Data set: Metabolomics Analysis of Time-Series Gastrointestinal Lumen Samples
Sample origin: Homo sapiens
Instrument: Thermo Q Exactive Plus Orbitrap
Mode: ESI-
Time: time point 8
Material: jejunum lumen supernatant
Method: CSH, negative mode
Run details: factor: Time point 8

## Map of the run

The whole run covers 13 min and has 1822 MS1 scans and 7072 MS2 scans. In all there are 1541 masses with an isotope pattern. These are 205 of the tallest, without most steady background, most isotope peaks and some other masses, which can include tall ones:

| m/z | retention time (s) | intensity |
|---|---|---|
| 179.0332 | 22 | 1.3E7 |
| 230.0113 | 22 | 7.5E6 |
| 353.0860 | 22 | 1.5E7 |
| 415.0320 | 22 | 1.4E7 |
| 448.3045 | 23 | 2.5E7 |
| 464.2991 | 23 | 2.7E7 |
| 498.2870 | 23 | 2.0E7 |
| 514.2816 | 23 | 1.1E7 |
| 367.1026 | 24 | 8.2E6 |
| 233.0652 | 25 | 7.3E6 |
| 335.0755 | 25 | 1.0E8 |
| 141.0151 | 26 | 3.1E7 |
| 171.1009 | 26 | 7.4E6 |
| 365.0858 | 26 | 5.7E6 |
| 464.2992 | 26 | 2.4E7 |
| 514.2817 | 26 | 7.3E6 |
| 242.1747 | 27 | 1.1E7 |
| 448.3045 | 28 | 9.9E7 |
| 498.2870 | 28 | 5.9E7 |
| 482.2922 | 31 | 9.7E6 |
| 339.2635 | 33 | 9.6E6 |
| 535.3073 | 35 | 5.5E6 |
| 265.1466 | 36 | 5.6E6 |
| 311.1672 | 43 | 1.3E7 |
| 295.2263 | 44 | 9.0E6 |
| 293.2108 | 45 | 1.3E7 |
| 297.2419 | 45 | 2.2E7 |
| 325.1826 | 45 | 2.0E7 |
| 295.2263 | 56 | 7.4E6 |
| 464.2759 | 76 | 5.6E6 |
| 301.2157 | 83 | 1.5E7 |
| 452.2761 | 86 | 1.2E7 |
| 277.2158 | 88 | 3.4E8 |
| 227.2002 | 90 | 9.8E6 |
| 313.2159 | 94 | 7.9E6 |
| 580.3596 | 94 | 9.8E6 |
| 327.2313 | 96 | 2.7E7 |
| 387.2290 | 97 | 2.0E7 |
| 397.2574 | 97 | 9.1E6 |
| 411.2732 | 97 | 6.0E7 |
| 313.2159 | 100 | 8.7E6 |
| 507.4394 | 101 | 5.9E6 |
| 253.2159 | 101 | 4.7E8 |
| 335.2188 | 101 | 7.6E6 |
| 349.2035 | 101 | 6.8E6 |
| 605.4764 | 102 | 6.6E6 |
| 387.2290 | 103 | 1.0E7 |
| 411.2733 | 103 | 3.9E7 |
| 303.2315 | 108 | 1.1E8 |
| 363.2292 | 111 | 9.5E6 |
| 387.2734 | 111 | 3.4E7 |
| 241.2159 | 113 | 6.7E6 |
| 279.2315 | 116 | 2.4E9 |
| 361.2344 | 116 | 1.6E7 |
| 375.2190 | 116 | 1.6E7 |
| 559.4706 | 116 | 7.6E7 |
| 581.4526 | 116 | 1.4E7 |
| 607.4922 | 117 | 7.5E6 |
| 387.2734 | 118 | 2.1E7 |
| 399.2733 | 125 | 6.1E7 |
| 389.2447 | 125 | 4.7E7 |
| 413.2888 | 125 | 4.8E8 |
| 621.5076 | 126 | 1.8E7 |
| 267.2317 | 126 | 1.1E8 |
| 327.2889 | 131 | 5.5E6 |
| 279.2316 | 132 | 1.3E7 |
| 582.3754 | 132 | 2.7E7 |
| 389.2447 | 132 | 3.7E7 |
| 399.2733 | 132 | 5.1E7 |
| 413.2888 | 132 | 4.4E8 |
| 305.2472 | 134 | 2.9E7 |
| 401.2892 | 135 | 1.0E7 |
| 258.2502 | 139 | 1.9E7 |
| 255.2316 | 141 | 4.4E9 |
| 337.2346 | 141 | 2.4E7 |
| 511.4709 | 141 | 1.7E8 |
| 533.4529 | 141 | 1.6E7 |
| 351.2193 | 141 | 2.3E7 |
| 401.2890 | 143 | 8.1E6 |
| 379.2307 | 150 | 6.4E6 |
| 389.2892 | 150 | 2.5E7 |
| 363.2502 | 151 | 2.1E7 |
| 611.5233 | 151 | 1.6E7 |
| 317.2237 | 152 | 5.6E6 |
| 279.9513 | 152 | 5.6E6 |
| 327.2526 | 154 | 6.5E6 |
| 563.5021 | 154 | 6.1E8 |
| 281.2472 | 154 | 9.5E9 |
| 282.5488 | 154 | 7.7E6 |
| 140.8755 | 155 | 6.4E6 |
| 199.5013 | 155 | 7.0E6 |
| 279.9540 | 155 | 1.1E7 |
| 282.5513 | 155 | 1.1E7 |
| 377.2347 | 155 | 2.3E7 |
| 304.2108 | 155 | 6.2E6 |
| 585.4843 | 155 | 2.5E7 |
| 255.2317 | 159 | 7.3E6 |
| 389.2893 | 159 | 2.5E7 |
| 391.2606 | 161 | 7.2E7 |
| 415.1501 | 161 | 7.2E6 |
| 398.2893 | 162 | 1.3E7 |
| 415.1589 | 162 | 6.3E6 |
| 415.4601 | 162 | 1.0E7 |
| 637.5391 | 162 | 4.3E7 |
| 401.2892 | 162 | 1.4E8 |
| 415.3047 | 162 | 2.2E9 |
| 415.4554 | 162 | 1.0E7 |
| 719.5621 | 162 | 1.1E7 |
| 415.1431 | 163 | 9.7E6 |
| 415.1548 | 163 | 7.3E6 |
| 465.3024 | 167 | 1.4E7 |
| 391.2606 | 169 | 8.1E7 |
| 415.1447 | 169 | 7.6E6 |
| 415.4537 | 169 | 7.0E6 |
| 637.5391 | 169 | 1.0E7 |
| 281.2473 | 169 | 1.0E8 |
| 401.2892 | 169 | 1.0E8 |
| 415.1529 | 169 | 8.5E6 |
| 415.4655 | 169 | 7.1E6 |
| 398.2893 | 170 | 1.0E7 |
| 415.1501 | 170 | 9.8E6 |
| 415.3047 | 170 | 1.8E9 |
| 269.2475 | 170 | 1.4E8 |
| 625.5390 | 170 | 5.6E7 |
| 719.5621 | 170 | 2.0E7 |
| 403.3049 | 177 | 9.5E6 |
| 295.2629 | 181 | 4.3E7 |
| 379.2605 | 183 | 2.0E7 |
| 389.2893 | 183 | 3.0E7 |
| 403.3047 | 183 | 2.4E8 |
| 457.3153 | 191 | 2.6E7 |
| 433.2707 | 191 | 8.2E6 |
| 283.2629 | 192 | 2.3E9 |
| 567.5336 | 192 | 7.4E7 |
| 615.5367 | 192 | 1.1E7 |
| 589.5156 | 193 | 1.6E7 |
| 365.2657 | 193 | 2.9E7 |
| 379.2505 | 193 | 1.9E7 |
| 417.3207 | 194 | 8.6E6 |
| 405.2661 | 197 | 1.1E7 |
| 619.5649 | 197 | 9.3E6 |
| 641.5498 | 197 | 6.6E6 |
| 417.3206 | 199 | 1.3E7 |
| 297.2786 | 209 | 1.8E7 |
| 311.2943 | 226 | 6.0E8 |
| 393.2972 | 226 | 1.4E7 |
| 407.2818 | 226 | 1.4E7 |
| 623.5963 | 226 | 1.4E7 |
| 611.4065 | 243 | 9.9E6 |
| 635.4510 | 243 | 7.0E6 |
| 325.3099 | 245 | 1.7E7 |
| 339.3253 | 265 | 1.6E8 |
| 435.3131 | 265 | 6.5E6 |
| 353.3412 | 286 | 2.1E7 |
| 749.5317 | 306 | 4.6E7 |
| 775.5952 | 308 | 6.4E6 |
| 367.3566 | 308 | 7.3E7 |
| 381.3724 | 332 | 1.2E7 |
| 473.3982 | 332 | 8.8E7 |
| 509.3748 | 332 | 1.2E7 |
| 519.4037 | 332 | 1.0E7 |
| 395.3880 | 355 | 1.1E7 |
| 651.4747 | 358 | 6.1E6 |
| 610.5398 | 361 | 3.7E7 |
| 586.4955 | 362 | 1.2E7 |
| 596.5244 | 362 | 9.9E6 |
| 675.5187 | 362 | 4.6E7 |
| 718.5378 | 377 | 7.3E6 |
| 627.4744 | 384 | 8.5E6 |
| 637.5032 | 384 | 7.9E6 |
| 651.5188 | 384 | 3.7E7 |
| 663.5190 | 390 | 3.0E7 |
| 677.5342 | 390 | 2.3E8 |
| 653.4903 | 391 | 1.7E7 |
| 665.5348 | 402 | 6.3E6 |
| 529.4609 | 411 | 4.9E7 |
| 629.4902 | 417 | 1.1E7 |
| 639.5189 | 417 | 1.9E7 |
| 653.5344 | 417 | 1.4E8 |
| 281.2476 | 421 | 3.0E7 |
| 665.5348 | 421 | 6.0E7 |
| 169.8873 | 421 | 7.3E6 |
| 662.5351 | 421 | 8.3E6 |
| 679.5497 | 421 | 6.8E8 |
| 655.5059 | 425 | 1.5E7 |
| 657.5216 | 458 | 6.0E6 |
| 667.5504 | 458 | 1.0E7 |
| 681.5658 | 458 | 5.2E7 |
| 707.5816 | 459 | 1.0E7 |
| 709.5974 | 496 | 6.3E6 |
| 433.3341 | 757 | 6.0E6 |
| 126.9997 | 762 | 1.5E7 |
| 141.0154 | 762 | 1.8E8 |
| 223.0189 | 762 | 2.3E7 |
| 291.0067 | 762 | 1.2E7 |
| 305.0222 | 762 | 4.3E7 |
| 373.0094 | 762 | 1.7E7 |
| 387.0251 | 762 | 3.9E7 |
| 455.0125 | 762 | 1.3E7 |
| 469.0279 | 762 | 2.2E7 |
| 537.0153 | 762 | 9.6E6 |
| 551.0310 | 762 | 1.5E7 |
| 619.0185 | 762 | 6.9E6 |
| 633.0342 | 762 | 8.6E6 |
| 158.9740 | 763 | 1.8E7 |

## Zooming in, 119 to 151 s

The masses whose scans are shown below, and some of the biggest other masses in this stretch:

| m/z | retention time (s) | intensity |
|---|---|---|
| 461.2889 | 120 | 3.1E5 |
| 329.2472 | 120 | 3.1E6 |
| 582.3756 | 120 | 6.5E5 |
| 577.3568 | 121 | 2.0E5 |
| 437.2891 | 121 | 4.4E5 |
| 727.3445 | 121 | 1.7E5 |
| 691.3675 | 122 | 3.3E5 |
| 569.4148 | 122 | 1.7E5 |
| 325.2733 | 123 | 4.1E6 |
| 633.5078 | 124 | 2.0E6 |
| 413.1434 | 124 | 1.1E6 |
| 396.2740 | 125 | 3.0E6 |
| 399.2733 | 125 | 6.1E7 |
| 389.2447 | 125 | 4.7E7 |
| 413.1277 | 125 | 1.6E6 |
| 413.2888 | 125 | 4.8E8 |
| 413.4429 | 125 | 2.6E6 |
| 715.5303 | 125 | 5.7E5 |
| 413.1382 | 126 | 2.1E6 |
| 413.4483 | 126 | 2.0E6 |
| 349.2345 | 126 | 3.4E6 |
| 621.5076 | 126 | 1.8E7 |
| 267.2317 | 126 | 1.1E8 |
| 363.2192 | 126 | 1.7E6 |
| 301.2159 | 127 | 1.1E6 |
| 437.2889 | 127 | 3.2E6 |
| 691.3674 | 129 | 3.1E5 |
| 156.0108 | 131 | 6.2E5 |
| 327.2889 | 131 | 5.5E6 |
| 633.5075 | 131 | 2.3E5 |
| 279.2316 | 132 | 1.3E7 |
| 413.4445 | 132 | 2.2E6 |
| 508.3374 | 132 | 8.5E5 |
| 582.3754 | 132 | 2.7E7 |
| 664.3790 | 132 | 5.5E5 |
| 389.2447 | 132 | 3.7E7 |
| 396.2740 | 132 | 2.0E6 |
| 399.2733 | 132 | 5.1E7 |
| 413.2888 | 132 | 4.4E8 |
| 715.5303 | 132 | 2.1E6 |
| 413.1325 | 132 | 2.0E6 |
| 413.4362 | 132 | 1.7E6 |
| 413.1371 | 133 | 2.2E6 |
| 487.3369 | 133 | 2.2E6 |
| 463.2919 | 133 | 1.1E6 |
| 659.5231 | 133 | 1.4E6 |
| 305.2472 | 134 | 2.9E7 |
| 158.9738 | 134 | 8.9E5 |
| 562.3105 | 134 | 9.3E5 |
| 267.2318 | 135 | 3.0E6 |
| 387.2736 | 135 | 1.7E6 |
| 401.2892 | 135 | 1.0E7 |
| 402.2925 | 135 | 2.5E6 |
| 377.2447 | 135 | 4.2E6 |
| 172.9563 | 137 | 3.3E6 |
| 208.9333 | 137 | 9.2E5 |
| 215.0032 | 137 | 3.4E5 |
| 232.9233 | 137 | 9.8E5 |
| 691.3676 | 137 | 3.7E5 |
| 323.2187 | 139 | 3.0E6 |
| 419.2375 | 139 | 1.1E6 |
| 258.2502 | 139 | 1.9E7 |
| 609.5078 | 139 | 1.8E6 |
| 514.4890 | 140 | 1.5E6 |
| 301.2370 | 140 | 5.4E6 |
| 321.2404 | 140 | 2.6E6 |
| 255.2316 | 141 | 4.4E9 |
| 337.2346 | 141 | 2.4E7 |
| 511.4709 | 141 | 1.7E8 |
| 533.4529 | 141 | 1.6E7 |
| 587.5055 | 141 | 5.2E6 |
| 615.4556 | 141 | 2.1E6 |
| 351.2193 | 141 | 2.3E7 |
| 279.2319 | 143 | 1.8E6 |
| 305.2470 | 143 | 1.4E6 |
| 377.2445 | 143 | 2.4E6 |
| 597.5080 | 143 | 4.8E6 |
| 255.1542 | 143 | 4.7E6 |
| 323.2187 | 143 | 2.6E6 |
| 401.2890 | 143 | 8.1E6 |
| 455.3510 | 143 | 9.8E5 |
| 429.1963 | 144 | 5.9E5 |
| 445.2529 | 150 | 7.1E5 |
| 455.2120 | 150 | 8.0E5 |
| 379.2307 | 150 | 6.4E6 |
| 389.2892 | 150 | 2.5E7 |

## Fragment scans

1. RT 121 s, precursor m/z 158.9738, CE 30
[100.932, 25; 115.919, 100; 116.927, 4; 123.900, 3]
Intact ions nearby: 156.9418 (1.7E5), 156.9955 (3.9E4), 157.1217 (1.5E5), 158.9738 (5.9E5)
Reads as inorganic or metal-containing ion.

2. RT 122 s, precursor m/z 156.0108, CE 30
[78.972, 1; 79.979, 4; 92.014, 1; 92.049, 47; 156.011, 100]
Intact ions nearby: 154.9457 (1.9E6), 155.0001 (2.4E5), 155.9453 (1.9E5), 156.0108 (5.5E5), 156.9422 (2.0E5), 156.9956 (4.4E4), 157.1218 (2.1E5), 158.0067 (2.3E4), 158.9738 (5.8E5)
Candidate ion formulas, none certain: C6H6NO2S-, score 0.69. The first would be C6H7NO2S as [M-H]-. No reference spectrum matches.

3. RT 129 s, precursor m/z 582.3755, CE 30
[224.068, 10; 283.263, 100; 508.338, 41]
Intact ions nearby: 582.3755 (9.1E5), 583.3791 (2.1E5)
Lipid LPC 18:0 (C26H54NO7P, [M+CH3COO]-), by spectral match.
Peak formulas, by exact mass:
  224.068 C7H15NO5P-
  283.263 C18H35O2-
  508.338 C25H51NO7P- loss of C3H6O2

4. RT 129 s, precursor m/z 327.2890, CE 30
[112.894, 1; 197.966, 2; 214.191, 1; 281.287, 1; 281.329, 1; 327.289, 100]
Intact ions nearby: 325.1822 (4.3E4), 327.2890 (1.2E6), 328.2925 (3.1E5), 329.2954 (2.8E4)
Ion formula C20H39O3-; adduct and structure open. This scan alone may not settle the call.

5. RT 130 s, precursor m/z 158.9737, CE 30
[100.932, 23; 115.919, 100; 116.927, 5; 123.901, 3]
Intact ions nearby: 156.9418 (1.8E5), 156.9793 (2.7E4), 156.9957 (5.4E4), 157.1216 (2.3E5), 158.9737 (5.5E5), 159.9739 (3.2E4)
Reads as inorganic or metal-containing ion.

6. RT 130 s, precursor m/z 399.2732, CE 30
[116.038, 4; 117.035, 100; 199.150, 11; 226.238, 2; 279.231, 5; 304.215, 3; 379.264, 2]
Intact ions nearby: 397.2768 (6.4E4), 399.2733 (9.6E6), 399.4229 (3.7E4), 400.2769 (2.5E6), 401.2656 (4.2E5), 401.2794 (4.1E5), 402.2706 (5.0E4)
Tentatively the lipid MG 18:2 (C21H38O4, [M+HCOO]-). This scan alone may not settle the call.
Peak formulas, by exact mass:
  117.035 C8H5O-
  279.231 C18H31O2-

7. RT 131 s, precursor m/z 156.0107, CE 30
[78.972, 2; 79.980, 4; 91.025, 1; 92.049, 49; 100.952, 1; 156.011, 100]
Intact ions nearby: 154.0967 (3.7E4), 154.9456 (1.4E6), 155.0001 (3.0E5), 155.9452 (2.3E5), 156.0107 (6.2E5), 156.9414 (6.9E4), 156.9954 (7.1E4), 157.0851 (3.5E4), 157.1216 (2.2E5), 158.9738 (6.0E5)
Candidate ion formulas, none certain: C6H6NO2S-, score 0.66. The first would be C6H7NO2S as [M-H]-. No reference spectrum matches.

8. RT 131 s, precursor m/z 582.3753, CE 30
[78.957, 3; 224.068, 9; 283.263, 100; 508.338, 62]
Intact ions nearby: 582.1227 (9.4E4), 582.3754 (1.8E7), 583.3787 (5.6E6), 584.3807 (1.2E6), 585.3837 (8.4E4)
[M+CH3COO]- of LPC 18:0, C26H54NO7P; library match, given at the level the spectrum supports. The spectrum gives chain length, not branching or attachment site. Class: lysophosphatidylcholine.
Peak formulas, by exact mass:
  78.957 O3P-
  224.068 C7H15NO5P-
  283.263 C18H35O2-
  508.338 C25H51NO7P- loss of C3H6O2

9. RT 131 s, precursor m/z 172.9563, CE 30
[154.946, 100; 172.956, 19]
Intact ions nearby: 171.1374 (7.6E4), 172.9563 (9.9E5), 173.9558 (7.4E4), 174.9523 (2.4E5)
Tentative composition C7H3Cl2O-. May be an in-source fragment.

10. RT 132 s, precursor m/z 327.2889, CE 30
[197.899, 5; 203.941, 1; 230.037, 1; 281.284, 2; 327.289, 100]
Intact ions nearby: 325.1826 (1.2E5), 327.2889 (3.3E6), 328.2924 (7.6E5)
Tentative composition C20H39O3-.

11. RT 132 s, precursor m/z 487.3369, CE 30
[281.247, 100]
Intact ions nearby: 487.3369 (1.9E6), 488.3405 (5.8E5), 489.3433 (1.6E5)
Candidate ion formulas, none certain: C25H47N2O7-, score 0.26. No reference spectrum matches.

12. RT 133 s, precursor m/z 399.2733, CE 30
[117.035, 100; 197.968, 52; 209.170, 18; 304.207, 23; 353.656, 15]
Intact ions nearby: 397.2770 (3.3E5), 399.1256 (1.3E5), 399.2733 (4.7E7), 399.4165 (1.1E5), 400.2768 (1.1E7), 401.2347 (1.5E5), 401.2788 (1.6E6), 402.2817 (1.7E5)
Ion formula C22H39O6-; adduct and structure open. This scan alone may not settle the call.

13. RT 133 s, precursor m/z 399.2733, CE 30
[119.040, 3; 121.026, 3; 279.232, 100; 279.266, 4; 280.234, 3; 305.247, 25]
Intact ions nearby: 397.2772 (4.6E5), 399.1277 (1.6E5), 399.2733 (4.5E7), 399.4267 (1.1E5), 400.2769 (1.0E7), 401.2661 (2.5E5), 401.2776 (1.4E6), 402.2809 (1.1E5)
Probably MG 18:2, C21H38O4, as [M+HCOO]-.
Peak formulas, by exact mass:
  279.232 C18H31O2-
  305.247 C20H33O2- loss of C2H6O4

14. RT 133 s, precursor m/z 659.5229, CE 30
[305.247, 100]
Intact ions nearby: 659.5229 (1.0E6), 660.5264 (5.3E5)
Tentative composition C41H71O6-.
Peak formulas, by exact mass:
  305.247 C20H33O2-

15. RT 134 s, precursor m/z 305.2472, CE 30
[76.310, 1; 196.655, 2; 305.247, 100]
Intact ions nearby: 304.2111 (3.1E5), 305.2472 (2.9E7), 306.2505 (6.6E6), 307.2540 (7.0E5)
Tentative composition C20H33O2-. May be an in-source fragment.

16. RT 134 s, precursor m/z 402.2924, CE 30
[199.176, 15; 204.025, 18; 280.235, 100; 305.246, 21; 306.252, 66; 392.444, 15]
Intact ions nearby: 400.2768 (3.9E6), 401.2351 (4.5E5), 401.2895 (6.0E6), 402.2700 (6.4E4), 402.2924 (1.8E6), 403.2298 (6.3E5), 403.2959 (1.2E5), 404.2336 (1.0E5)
Tentative composition C22H41O6-. The selected precursor is its M+1 isotope peak.

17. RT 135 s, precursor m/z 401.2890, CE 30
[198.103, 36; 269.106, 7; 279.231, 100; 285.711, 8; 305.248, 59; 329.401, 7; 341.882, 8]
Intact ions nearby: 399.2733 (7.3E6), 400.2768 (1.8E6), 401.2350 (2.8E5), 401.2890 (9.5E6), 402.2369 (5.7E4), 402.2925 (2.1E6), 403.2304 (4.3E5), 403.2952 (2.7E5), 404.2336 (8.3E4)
Tentative composition C22H41O6-.
Peak formulas, by exact mass:
  198.103 C14H14O-•
  279.231 C18H31O2-
  305.248 C20H33O2-

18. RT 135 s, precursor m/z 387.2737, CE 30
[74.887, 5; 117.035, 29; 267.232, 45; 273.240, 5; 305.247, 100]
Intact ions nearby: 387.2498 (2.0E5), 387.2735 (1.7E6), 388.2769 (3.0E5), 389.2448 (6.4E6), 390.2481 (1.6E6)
Comes out with scan 17, and the two masses fit one molecule, C20H38O4, as [M+CH3COO]- there and [M+HCOO]- here. Probably MG 17:1, C20H38O4, as [M+HCOO]-.
Peak formulas, by exact mass:
  117.035 C8H5O-
  267.232 C17H31O2-
  273.240 C16H33O3-
  305.247 C20H33O2-

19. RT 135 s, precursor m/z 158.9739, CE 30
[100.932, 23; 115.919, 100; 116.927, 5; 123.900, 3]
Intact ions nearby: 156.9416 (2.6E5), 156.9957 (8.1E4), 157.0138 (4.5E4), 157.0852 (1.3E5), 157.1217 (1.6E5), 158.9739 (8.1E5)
Reads as inorganic or metal-containing ion.

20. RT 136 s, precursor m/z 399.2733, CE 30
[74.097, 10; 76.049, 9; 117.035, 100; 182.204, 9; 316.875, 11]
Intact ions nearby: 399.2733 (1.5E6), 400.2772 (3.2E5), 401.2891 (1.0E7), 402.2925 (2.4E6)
Tentatively the lipid MG 18:2 (C21H38O4, [M+HCOO]-). This scan alone may not settle the call.
Peak formulas, by exact mass:
  117.035 C8H5O-

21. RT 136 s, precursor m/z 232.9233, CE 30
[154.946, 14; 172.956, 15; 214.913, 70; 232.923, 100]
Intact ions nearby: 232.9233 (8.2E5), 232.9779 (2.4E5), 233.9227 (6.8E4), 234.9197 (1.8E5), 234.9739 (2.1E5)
Reads as inorganic or metal-containing ion.

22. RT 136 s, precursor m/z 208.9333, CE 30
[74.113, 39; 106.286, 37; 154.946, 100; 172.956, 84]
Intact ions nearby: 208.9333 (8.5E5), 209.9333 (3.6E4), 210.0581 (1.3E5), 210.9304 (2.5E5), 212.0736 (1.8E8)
Ion formula C7H4Cl3O-; adduct and structure open. This scan alone may not settle the call.
Peak formulas, by exact mass:
  172.956 C7H3Cl2O- loss of HCl

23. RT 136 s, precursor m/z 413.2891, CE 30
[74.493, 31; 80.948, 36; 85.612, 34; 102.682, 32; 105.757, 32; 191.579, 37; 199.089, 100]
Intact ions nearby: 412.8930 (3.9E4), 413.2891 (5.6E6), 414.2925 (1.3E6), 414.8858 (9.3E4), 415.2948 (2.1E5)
Elutes with scan 13, and the two masses fit one molecule, C21H38O4, as [M+HCOO]- there and [M+CH3COO]- here. The ion is then C23H41O6-.

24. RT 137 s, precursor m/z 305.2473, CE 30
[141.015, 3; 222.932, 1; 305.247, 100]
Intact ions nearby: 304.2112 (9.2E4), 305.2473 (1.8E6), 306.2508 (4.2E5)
Ion formula C20H33O2-; adduct and structure open. This scan alone may not settle the call.

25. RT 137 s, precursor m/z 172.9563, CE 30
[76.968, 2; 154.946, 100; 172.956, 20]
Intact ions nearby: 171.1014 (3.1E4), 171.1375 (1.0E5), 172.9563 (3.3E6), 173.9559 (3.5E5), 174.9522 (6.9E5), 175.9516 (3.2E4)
Ion formula C7H3Cl2O-; adduct and structure open. May be an in-source fragment.

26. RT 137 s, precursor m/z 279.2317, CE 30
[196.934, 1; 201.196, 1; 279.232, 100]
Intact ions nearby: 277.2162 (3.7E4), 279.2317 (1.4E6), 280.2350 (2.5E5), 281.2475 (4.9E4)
Appears at about the same time as scan 13, whose fragments include this mass, so it may be a piece broken off in the ion source. Without that clue: Tentative composition C18H31O2-. This scan alone may not settle the call.

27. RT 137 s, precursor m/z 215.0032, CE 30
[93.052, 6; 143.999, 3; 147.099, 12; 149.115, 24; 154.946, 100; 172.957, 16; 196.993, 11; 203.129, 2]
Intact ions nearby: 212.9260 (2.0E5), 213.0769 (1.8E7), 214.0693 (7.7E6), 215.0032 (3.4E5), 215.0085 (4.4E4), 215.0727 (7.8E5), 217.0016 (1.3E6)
Candidate ion formulas, none certain: C10H9Cl2O-, score 0.55; C8H8ClN2OS-, score 0.38. The first would be C10H10Cl2O as [M-H]-. Assuming C10H9Cl2O-: fragment formulas: 196.993 C10H7Cl2-, 172.957 C7H3Cl2O-. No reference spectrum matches. The spectrum may be mixed.

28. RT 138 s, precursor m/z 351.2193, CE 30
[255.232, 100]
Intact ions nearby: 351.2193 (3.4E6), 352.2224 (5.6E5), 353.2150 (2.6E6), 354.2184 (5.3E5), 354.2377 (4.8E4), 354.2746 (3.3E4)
Tentative composition C20H31O5-. This scan alone may not settle the call.

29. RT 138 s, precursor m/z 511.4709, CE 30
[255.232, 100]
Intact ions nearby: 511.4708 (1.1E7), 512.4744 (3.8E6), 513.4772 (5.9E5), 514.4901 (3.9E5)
Ion formula C32H63O4-; adduct and structure open.
Peak formulas, by exact mass:
  255.232 C16H31O2-

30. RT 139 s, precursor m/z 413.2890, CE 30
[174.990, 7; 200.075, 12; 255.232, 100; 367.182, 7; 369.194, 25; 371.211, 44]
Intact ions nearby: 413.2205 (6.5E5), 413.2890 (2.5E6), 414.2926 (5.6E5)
Elutes with scan 13, and together they fit one molecule, C21H38O4, as [M+HCOO]- there and [M+CH3COO]- here. So this ion is probably C23H41O6-.
Peak formulas, by exact mass:
  255.232 C16H31O2-

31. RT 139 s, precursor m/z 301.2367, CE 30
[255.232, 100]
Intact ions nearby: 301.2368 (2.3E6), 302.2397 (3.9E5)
Ion formula C17H33O4-; adduct and structure open. Class: Fatty Acyls.
Peak formulas, by exact mass:
  255.232 C16H31O2- loss of CH2O2

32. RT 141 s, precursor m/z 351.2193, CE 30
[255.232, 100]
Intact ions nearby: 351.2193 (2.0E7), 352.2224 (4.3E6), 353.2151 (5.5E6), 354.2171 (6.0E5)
Tentative composition C20H31O5-. This scan alone may not settle the call.

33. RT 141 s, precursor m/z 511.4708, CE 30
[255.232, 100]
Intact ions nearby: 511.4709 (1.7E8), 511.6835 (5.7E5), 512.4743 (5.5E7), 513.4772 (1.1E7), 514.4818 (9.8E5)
Comes out with scan 31, and together they fit one molecule, C16H32O2, as [M+HCOO]- there and [2M-H]- here. The ion is then C32H63O4-.
Peak formulas, by exact mass:
  255.232 C16H31O2-

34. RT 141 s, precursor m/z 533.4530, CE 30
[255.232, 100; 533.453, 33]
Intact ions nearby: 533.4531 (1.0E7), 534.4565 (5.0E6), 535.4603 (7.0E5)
Appears at about the same time as scan 31, and together they fit one molecule, C16H32O2, as [M+HCOO]- there and [2M+Na-2H]- here. So this ion is probably C32H62NaO4-.
Peak formulas, by exact mass:
  255.232 C16H31O2-
  533.453 precursor

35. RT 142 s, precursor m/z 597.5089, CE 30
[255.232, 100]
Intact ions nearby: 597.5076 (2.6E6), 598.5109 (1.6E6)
Tentative composition C36H69O6-. This scan alone may not settle the call.
Peak formulas, by exact mass:
  255.232 C16H31O2-

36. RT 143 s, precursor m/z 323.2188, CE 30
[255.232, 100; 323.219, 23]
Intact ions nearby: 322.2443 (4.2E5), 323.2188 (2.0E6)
Ion C17H32NaO4-, likely [M+Na-2H]- of C17H34O4; structure open. This ion alone may not settle the call.
Peak formulas, by exact mass:
  255.232 C16H31O2- loss of CHNaO2
  323.219 precursor

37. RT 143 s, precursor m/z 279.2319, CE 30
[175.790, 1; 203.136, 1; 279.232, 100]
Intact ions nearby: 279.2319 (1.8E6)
Tentative composition C18H31O2-. This scan alone may not settle the call.

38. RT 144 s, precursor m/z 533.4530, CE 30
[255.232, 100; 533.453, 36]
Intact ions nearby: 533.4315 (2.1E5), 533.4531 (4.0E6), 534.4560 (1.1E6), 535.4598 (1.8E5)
Comes out with scan 31, and together they fit one molecule, C16H32O2, as [M+HCOO]- there and [2M+Na-2H]- here. That would make the ion C32H62NaO4-.
Peak formulas, by exact mass:
  255.232 C16H31O2-
  533.453 precursor

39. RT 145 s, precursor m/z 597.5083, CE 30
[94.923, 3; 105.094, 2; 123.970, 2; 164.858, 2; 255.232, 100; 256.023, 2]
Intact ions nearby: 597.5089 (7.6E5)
Tentative composition C36H69O6-.
Peak formulas, by exact mass:
  255.232 C16H31O2-

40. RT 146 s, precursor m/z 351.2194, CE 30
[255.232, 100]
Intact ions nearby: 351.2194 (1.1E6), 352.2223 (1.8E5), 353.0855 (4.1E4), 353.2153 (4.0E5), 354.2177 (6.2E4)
Tentative composition C17H35O5S-.
Peak formulas, by exact mass:
  255.232 C16H31O2- loss of CH4O3S
Candidates for C16H34O3S [M+HCOO]-, with the chance of each:
  1-Hexadecanesulfonic acid, CCCCCCCCCCCCCCCCS(=O)(=O)O (0.31)
  not listed (0.69)

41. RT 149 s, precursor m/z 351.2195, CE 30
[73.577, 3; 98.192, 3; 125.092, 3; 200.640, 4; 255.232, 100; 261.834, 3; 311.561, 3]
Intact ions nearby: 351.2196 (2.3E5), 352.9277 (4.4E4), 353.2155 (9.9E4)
Tentative composition C17H35O5S-.
Peak formulas, by exact mass:
  255.232 C16H31O2- loss of CH4O3S
Candidates for C16H34O3S [M+HCOO]-, with the chance of each:
  1-Hexadecanesulfonic acid, CCCCCCCCCCCCCCCCS(=O)(=O)O (0.35)
  not listed (0.65)

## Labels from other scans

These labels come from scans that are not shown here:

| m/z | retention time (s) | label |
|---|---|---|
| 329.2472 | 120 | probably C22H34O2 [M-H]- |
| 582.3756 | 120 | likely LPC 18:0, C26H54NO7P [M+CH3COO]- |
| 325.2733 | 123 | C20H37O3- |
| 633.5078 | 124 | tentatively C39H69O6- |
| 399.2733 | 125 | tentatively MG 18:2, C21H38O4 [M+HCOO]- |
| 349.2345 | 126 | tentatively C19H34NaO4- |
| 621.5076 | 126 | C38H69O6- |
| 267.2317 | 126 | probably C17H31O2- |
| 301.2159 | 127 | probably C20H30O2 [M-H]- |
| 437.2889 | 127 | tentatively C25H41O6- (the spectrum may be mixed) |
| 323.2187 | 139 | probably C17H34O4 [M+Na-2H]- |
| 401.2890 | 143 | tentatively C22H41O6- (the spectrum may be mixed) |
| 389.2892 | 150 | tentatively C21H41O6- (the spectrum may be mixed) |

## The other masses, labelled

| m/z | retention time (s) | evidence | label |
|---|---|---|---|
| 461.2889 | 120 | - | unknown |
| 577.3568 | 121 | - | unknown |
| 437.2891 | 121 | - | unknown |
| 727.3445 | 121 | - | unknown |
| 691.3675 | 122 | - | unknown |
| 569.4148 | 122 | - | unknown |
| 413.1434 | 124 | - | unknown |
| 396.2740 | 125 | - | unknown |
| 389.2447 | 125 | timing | probably [M+Cl]- of the molecule that gives 399.2733 (tentatively MG 18:2) |
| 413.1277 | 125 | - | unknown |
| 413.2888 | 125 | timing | probably [M+CH3COO]- of the molecule that gives 399.2733 (tentatively MG 18:2) |
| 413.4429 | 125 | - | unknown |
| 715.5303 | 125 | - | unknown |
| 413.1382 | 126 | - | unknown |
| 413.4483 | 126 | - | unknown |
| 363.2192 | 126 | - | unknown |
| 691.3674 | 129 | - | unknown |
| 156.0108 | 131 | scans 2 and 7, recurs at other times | unknown (perhaps background, or a peak's tail) |
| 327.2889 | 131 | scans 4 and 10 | probably C20H39O3- |
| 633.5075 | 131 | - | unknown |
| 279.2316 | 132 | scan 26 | tentatively C18H31O2- |
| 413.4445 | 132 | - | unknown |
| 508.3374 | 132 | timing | probably an in-source fragment of the molecule that gives 582.3754 (putatively LPC 18:0) |
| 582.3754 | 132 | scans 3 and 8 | putatively LPC 18:0, C26H54NO7P [M+CH3COO]- |
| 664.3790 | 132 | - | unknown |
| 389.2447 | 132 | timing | probably [M+Cl]- of the molecule that gives 399.2733 (likely MG 18:2) |
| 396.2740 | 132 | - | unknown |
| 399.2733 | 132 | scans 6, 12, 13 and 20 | likely MG 18:2, C21H38O4 [M+HCOO]- |
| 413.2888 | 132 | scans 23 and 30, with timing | probably [M+CH3COO]- of the molecule that gives 399.2733 (likely MG 18:2) |
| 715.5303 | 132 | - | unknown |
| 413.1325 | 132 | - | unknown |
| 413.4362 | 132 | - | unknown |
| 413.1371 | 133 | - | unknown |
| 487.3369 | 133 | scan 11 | unknown |
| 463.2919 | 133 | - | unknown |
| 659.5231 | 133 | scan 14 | tentatively C41H71O6- |
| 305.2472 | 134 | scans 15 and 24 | tentatively C20H33O2- |
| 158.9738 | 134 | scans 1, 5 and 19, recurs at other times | probably an inorganic or metal-containing ion (perhaps background, or a peak's tail) |
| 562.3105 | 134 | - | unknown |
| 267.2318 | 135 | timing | probably an in-source fragment of the molecule that gives 387.2736 (likely MG 17:1) |
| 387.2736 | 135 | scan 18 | likely MG 17:1, C20H38O4 [M+HCOO]- |
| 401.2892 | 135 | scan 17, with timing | probably [M+CH3COO]- of the molecule that gives 387.2736 (likely MG 17:1) |
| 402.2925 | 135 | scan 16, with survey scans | probably an isotope peak of 401.2892 |
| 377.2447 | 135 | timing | probably [M+Cl]- of the molecule that gives 387.2736 (likely MG 17:1) |
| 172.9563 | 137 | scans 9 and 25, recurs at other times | tentatively C7H3Cl2O- (perhaps background, or a peak's tail) |
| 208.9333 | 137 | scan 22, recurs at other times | probably C7H4Cl3O- (perhaps background, or a peak's tail) |
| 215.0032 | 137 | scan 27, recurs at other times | unknown (perhaps background, or a peak's tail) |
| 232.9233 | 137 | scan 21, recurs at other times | probably an inorganic or metal-containing ion (perhaps background, or a peak's tail) |
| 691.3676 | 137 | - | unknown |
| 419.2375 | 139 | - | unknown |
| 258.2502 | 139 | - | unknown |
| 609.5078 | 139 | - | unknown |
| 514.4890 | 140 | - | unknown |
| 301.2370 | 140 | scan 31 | C17H33O4-, which with 337.2346, 511.4709 and 533.4529 fits [M+HCOO]- of C16H32O2 |
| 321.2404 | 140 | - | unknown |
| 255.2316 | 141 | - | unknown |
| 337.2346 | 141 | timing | probably [M-H+CH3COONa]- of the molecule that gives 301.2370 (C16H32O2) |
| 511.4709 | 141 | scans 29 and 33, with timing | probably [2M-H]- of the molecule that gives 301.2370 (C16H32O2) |
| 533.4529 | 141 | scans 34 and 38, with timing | probably [2M+Na-2H]- of the molecule that gives 301.2370 (C16H32O2) |
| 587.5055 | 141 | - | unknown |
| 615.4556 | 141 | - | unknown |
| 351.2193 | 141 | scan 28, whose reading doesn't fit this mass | unknown |
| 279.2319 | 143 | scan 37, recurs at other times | tentatively C18H31O2- (perhaps background, or a peak's tail) |
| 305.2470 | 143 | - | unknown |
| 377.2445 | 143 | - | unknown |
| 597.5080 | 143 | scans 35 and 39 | tentatively C36H69O6- |
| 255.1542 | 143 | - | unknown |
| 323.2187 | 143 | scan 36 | probably C17H34O4 [M+Na-2H]- |
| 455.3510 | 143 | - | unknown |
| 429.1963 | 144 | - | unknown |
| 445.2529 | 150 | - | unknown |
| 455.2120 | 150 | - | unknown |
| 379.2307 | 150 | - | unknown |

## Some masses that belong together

- At 125 s, 3 masses probably come from one molecule, tentatively MG 18:2 (C21H38O4): 399.2733 [M+HCOO]-, 413.2888 [M+CH3COO]- and 389.2447 [M+Cl]-.
- At 132 s, 2 masses probably come from one molecule, putatively LPC 18:0 (C26H54NO7P): 582.3754 [M+CH3COO]- and 508.3374 fragment.
- At 132 s, 3 masses probably come from one molecule, likely MG 18:2 (C21H38O4): 399.2733 [M+HCOO]-, 413.2888 [M+CH3COO]- and 389.2447 [M+Cl]-.
- At 135 s, 4 masses probably come from one molecule, likely MG 17:1 (C20H38O4): 387.2736 [M+HCOO]-, 401.2892 [M+CH3COO]-, 377.2447 [M+Cl]- and 267.2318 fragment.
- At 140 s, 4 masses probably come from one molecule, C16H32O2: 301.2370 [M+HCOO]-, 337.2346 [M-H+CH3COONa]-, 511.4709 [2M-H]- and 533.4529 [2M+Na-2H]-.